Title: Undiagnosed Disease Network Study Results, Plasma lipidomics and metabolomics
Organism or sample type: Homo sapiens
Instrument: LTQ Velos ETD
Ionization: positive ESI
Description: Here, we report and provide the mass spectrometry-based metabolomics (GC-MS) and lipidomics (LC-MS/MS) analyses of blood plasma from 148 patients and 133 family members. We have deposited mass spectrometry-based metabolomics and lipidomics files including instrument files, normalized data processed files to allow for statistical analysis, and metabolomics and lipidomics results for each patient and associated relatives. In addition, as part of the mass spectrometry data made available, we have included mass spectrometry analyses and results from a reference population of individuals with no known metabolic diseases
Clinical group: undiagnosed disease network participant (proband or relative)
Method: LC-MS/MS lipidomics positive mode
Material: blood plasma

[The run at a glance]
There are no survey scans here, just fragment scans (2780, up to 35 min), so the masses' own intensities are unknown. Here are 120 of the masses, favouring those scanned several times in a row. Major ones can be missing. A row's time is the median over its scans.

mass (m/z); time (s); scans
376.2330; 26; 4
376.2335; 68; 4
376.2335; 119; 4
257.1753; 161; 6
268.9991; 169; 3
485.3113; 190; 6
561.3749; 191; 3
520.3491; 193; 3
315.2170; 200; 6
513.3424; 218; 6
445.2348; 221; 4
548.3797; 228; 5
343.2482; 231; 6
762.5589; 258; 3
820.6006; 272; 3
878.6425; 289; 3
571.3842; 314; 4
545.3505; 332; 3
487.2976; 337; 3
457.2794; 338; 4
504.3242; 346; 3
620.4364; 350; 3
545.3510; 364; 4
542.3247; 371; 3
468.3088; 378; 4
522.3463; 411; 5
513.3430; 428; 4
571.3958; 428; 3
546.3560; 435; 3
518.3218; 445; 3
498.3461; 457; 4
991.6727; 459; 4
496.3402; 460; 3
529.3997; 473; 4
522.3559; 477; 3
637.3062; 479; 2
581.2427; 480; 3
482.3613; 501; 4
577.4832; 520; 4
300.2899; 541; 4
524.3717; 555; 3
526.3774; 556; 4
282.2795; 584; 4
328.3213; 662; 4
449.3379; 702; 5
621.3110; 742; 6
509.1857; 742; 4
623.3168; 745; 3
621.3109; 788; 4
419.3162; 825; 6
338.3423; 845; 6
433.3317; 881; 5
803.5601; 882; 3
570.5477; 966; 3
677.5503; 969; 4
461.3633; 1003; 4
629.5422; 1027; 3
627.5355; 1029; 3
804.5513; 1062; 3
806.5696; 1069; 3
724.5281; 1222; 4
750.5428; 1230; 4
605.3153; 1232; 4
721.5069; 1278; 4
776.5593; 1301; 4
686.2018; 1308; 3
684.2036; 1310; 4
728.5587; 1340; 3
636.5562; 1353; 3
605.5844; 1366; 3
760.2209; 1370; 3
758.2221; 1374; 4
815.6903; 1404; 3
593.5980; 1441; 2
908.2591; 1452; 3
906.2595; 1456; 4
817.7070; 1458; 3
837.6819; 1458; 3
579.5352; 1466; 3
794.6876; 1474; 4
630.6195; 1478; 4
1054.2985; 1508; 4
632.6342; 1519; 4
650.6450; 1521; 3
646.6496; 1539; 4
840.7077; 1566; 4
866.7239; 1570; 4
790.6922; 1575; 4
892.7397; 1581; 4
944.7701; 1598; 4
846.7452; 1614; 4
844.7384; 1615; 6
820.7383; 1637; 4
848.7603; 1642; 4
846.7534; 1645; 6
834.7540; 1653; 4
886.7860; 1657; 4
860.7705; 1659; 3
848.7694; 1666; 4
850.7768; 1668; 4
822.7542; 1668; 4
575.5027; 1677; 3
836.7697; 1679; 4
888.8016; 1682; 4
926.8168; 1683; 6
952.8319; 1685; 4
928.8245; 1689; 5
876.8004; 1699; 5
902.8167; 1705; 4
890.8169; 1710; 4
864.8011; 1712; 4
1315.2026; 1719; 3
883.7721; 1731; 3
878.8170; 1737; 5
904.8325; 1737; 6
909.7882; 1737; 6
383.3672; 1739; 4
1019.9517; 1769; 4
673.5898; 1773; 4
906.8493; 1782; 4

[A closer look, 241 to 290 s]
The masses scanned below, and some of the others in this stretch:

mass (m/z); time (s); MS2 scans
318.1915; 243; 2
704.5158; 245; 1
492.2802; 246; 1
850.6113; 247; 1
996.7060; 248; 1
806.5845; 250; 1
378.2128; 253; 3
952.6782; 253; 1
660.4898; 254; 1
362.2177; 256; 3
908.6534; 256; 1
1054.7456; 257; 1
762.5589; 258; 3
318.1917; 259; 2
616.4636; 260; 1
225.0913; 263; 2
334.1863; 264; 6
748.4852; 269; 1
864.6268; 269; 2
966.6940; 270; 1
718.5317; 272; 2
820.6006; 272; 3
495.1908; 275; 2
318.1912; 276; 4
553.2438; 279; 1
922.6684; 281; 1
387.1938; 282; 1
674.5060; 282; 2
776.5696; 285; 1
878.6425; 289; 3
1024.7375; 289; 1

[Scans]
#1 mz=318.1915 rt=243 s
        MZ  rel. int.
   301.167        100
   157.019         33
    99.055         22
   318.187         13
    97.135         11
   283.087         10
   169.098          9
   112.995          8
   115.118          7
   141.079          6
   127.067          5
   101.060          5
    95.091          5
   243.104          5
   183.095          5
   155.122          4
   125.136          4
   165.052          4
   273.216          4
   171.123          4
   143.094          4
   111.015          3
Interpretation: Ion formula probably C15H28NO6+. This scan alone may not settle the call.

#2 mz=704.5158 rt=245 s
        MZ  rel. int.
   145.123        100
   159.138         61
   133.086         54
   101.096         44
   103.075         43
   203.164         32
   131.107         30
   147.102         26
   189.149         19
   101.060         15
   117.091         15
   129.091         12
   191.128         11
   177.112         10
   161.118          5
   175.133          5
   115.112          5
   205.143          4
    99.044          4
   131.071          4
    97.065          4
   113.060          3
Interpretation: Low-mass fragments fit 161.118 C8H17O3+, 159.138 C9H19O2+, 147.102 C7H15O3+, 145.123 C8H17O2+, 133.086 C6H13O3+, 131.107 C7H15O2+, 117.091 C6H13O2+. Possible markers: 133.086 (polyethylene glycol unit).

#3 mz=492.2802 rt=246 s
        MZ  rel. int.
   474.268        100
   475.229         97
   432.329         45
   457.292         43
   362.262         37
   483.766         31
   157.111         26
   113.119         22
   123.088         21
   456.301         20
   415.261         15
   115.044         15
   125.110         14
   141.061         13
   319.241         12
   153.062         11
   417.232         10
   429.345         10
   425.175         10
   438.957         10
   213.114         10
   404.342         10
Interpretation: Ion formula C23H42NO10+; adduct and structure open. This scan alone may not settle the call.

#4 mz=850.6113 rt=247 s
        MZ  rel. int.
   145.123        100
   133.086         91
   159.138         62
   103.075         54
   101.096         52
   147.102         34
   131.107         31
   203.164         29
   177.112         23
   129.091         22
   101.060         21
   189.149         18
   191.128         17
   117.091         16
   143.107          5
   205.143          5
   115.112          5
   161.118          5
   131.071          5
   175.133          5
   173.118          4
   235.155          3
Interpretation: Low-mass fragments fit 161.118 C8H17O3+, 159.138 C9H19O2+, 147.102 C7H15O3+, 145.123 C8H17O2+, 143.107 C8H15O2+, 133.086 C6H13O3+, 131.107 C7H15O2+, 129.091 C7H13O2+. Possible markers: 133.086 (polyethylene glycol unit).

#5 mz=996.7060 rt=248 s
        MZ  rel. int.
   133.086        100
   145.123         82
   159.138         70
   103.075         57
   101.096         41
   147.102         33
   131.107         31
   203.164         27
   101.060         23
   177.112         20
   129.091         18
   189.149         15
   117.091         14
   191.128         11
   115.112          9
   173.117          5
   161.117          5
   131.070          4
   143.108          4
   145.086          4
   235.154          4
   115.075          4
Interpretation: Low-mass fragments fit 173.117 C9H17O3+, 145.123 C8H17O2+, 133.086 C6H13O3+, 131.107 C7H15O2+, 129.091 C7H13O2+. Possible markers: 133.086 (polyethylene glycol unit).

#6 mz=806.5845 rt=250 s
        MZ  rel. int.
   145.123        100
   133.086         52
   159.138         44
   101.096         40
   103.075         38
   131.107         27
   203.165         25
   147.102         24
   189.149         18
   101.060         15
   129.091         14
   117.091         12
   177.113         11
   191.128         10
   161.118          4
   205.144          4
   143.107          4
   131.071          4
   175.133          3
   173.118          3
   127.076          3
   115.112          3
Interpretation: Low-mass fragments fit 159.138 C9H19O2+, 147.102 C7H15O3+, 145.123 C8H17O2+, 133.086 C6H13O3+, 131.107 C7H15O2+, 129.091 C7H13O2+, 117.091 C6H13O2+. Possible markers: 133.086 (polyethylene glycol unit).

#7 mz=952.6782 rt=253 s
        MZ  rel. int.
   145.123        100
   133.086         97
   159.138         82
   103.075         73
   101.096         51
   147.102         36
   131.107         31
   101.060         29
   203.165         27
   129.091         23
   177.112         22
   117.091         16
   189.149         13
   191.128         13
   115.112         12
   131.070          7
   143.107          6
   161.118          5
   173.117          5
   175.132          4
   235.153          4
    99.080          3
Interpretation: Low-mass fragments fit 159.138 C9H19O2+, 147.102 C7H15O3+, 145.123 C8H17O2+, 143.107 C8H15O2+, 133.086 C6H13O3+, 131.107 C7H15O2+, 131.070 C6H11O3+, 129.091 C7H13O2+, 117.091 C6H13O2+. Possible markers: 133.086 (polyethylene glycol unit).

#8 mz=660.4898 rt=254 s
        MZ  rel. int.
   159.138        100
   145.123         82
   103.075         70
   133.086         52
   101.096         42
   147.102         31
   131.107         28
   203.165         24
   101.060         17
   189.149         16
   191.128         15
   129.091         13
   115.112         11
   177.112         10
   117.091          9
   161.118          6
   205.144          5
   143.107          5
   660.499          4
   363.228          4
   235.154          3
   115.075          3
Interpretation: C32H70NO12+; most likely C32H66O12 as [M+NH4]+. No structure assigned.
Fragment ions: 101.060 C5H9O2+ | 101.096 C6H13O+ | 103.075 C5H11O2+ | 115.112 C7H15O+ | 117.091 C6H13O2+ | 129.091 C7H13O2+ | 131.107 C7H15O2+ | 133.086 C6H13O3+ | 143.107 C8H15O2+ | 145.123 C8H17O2+ | 147.102 C7H15O3+ | 159.138 C9H19O2+ | 161.118 C8H17O3+ | 177.112 C8H17O4+ | 189.149 C10H21O3+ | 191.128 C9H19O4+ | 203.165 C11H23O3+ | 205.144 C10H21O4+

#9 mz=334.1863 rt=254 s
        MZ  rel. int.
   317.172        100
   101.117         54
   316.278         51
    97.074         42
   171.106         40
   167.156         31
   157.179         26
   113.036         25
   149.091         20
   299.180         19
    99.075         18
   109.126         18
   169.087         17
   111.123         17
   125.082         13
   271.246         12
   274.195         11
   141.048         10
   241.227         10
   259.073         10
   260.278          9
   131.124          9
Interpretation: Ion formula C15H28NO7+; adduct and structure open. This scan alone may not settle the call.

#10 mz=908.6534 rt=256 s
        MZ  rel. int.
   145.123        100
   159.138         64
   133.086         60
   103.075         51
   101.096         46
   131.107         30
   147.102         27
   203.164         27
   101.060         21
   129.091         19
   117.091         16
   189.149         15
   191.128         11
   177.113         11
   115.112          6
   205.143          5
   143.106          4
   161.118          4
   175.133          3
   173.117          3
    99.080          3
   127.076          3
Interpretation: Low-mass fragments fit 159.138 C9H19O2+, 147.102 C7H15O3+, 145.123 C8H17O2+, 133.086 C6H13O3+, 131.107 C7H15O2+, 129.091 C7H13O2+, 115.112 C7H15O+. Possible markers: 133.086 (polyethylene glycol unit).

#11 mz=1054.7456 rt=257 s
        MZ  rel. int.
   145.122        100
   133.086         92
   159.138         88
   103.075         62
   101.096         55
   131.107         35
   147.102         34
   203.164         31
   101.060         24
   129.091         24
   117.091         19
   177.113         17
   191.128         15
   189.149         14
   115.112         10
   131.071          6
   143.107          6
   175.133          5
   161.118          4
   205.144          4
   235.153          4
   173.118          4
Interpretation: Low-mass fragments fit 159.138 C9H19O2+, 147.102 C7H15O3+, 145.122 C8H17O2+, 143.107 C8H15O2+, 133.086 C6H13O3+, 131.107 C7H15O2+, 131.071 C6H11O3+, 129.091 C7H13O2+, 115.112 C7H15O+. Possible markers: 133.086 (polyethylene glycol unit).

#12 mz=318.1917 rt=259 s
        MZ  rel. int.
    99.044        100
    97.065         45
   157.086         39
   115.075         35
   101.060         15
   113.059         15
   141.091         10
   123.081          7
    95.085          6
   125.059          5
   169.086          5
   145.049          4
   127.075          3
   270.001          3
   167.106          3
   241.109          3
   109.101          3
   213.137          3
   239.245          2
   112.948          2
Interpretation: C15H28NO6+; most likely C15H24O6 as [M+NH4]+. No structure assigned.
Fragment ions: 95.085 C7H11+ | 97.065 C6H9O+ | 99.044 C5H7O2+ | 101.060 C5H9O2+ | 113.059 C6H9O2+ | 115.075 C6H11O2+ | 123.081 C8H11O+ | 125.059 C7H9O2+ | 141.091 C8H13O2+ | 157.086 C8H13O3+ | 169.086 C9H13O3+

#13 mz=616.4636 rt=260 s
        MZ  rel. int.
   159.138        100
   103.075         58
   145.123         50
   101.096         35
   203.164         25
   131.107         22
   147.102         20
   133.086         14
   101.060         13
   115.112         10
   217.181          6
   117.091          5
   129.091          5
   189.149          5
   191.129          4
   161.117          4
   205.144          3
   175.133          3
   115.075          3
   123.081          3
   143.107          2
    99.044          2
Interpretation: Ranked ion formulas (unconfirmed): C34H66NO6S+, score 0.12. Low-mass fragments fit 159.138 C9H19O2+, 147.102 C7H15O3+, 145.123 C8H17O2+, 133.086 C6H13O3+, 129.091 C7H13O2+.

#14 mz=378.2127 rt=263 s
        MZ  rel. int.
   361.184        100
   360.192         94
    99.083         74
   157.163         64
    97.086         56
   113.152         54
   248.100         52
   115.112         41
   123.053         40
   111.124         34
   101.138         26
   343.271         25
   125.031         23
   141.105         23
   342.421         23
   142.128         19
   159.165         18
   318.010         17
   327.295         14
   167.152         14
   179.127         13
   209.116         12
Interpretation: Ion formula probably C17H32NO8+. This scan alone may not settle the call. Some main peaks are unassigned, so the spectrum may be mixed.

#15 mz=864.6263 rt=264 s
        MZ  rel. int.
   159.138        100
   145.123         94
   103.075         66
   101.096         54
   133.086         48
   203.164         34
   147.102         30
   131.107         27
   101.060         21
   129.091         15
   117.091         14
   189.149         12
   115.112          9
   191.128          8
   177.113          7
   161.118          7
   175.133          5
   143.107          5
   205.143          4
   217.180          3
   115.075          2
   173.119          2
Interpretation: Low-mass fragments fit 161.118 C8H17O3+, 159.138 C9H19O2+, 147.102 C7H15O3+, 145.123 C8H17O2+, 133.086 C6H13O3+, 131.107 C7H15O2+, 115.112 C7H15O+. Possible markers: 133.086 (polyethylene glycol unit).

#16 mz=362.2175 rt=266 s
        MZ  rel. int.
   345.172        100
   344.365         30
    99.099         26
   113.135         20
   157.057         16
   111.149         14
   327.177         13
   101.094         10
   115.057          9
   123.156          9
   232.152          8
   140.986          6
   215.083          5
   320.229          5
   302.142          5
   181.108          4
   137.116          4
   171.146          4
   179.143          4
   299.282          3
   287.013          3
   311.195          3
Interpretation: Ion formula C17H32NO7+; adduct and structure open. This scan alone may not settle the call. Some main peaks are unassigned, so the spectrum may be mixed.

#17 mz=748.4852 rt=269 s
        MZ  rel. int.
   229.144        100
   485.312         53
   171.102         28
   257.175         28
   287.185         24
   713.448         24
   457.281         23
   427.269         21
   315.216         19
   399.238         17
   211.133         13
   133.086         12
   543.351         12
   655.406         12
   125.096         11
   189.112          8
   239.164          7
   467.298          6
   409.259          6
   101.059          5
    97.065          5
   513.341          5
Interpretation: Ion formula probably C38H70NO13+.
Fragment ions: 97.065 C6H9O+ | 101.059 C5H9O2+ | 125.096 C8H13O+ | 133.086 C6H13O3+ | 171.102 C9H15O3+ | 189.112 C9H17O4+ | 211.133 C12H19O3+ | 229.144 C12H21O4+ | 239.164 C14H23O3+ | 257.175 C14H25O4+ | 287.185 C15H27O5+ | 315.216 C17H31O5+ | 399.238 C21H35O7+ | 409.259 C23H37O6+ | 427.269 C23H39O7+ | 457.281 C24H41O8+ | 467.298 C26H43O7+ | 485.312 C26H45O8+ | 513.341 C28H49O8+ | 543.351 C29H51O9+ | 655.406 C35H59O11+ | 713.448 C38H65O12+ (H2O + NH3 lost)

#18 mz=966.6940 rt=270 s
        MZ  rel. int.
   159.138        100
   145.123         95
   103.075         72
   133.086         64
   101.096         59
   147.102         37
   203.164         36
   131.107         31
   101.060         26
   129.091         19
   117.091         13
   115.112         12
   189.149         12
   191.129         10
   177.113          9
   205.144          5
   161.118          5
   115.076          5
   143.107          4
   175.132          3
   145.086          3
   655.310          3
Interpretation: Low-mass fragments fit 161.118 C8H17O3+, 159.138 C9H19O2+, 147.102 C7H15O3+, 145.123 C8H17O2+, 133.086 C6H13O3+, 131.107 C7H15O2+, 129.091 C7H13O2+. Possible markers: 133.086 (polyethylene glycol unit).

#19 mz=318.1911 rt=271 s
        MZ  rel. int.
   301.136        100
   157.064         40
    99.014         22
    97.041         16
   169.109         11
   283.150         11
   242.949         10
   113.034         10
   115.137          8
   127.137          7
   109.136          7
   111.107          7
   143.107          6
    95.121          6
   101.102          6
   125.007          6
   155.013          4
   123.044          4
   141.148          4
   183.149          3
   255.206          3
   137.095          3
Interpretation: Ion formula C15H28NO6+; adduct and structure open. This scan alone may not settle the call. Some main peaks are unassigned, so the spectrum may be mixed.

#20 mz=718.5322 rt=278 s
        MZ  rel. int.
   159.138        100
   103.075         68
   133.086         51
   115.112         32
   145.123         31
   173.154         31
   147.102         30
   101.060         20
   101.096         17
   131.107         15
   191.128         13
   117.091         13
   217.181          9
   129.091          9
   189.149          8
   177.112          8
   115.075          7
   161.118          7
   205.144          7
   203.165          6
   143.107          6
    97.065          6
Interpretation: [M+NH4]+ of C35H72O13; a weak lead is CCCCCCCCCCCOCCOCCOCCOCCOCCOCCOCCOCCOCCOCCOCCOCCO or something close to it.
Fragment ions: 97.065 C6H9O+ | 101.060 C5H9O2+ | 101.096 C6H13O+ | 103.075 C5H11O2+ | 115.075 C6H11O2+ | 115.112 C7H15O+ | 117.091 C6H13O2+ | 129.091 C7H13O2+ | 131.107 C7H15O2+ | 133.086 C6H13O3+ | 143.107 C8H15O2+ | 145.123 C8H17O2+ | 147.102 C7H15O3+ | 159.138 C9H19O2+ | 161.118 C8H17O3+ | 173.154 C10H21O2+ | 177.112 C8H17O4+ | 189.149 C10H21O3+ | 191.128 C9H19O4+ | 203.165 C11H23O3+ | 205.144 C10H21O4+ | 217.181 C12H25O3+

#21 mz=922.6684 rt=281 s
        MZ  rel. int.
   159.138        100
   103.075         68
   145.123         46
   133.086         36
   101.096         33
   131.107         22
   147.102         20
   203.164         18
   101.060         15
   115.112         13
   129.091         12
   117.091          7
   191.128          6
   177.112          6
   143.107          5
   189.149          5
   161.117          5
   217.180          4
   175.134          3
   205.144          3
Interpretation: Ion formula probably C45H96NO17+.
Fragment ions: 101.060 C5H9O2+ | 101.096 C6H13O+ | 103.075 C5H11O2+ | 115.112 C7H15O+ | 117.091 C6H13O2+ | 129.091 C7H13O2+ | 131.107 C7H15O2+ | 133.086 C6H13O3+ | 143.107 C8H15O2+ | 145.123 C8H17O2+ | 147.102 C7H15O3+ | 159.138 C9H19O2+ | 161.117 C8H17O3+ | 177.112 C8H17O4+ | 189.149 C10H21O3+ | 191.128 C9H19O4+ | 203.164 C11H23O3+

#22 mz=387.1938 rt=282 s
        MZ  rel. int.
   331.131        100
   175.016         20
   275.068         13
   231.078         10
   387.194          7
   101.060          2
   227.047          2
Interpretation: Ranked ion formulas (unconfirmed): C19H32O6P+, score 0.36. Neutral losses: C4H8 to 331.131.

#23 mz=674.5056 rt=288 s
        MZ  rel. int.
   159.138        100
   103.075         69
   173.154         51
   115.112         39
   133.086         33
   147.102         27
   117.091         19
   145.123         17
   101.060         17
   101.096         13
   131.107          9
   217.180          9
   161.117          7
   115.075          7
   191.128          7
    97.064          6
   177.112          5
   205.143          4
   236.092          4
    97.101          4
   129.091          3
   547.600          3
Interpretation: C33H72NO12+; most likely C33H68O12 as [M+NH4]+. No structure assigned. Likely class: Organooxygen compounds.
Fragment ions: 97.064 C6H9O+ | 101.060 C5H9O2+ | 101.096 C6H13O+ | 103.075 C5H11O2+ | 115.075 C6H11O2+ | 115.112 C7H15O+ | 117.091 C6H13O2+ | 131.107 C7H15O2+ | 133.086 C6H13O3+ | 145.123 C8H17O2+ | 147.102 C7H15O3+ | 159.138 C9H19O2+ | 161.117 C8H17O3+ | 173.154 C10H21O2+ | 177.112 C8H17O4+ | 191.128 C9H19O4+ | 205.143 C10H21O4+ | 217.180 C12H25O3+

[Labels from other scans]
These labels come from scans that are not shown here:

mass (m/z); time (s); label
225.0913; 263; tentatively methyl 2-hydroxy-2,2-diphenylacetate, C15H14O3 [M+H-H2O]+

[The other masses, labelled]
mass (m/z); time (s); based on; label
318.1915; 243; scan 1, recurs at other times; tentatively C15H28NO6+ (perhaps background, or a peak's tail)
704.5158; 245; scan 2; unlabelled
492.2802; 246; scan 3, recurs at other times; probably C23H42NO10+ (perhaps background, or a peak's tail)
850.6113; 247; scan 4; unlabelled
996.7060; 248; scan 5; unlabelled
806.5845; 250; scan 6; unlabelled
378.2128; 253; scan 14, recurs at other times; tentatively C17H32NO8+ (the spectrum may be mixed) (perhaps background, or a peak's tail)
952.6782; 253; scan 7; unlabelled
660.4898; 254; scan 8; probably C32H66O12 [M+NH4]+
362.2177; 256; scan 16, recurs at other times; probably C17H32NO7+ (the spectrum may be mixed) (perhaps background, or a peak's tail)
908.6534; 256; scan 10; unlabelled
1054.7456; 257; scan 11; unlabelled
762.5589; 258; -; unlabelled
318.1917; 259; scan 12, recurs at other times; probably C15H24O6 [M+NH4]+ (perhaps background, or a peak's tail)
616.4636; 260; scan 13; unlabelled
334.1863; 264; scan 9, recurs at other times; probably C15H28NO7+ (perhaps background, or a peak's tail)
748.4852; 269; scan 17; tentatively C38H70NO13+
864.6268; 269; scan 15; unlabelled
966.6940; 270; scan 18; unlabelled
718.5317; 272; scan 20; tentatively CCCCCCCCCCCOCCOCCOCCOCCOCCOCCOCCOCCOCCOCCOCCOCCO or an isomer, C35H72O13 [M+NH4]+, usually a lab contaminant
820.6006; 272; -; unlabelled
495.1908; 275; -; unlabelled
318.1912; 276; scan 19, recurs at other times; probably C15H28NO6+ (the spectrum may be mixed) (perhaps background, or a peak's tail)
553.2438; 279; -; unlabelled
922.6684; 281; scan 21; tentatively C45H96NO17+
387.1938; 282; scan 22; unlabelled
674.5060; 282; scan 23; probably C33H68O12 [M+NH4]+
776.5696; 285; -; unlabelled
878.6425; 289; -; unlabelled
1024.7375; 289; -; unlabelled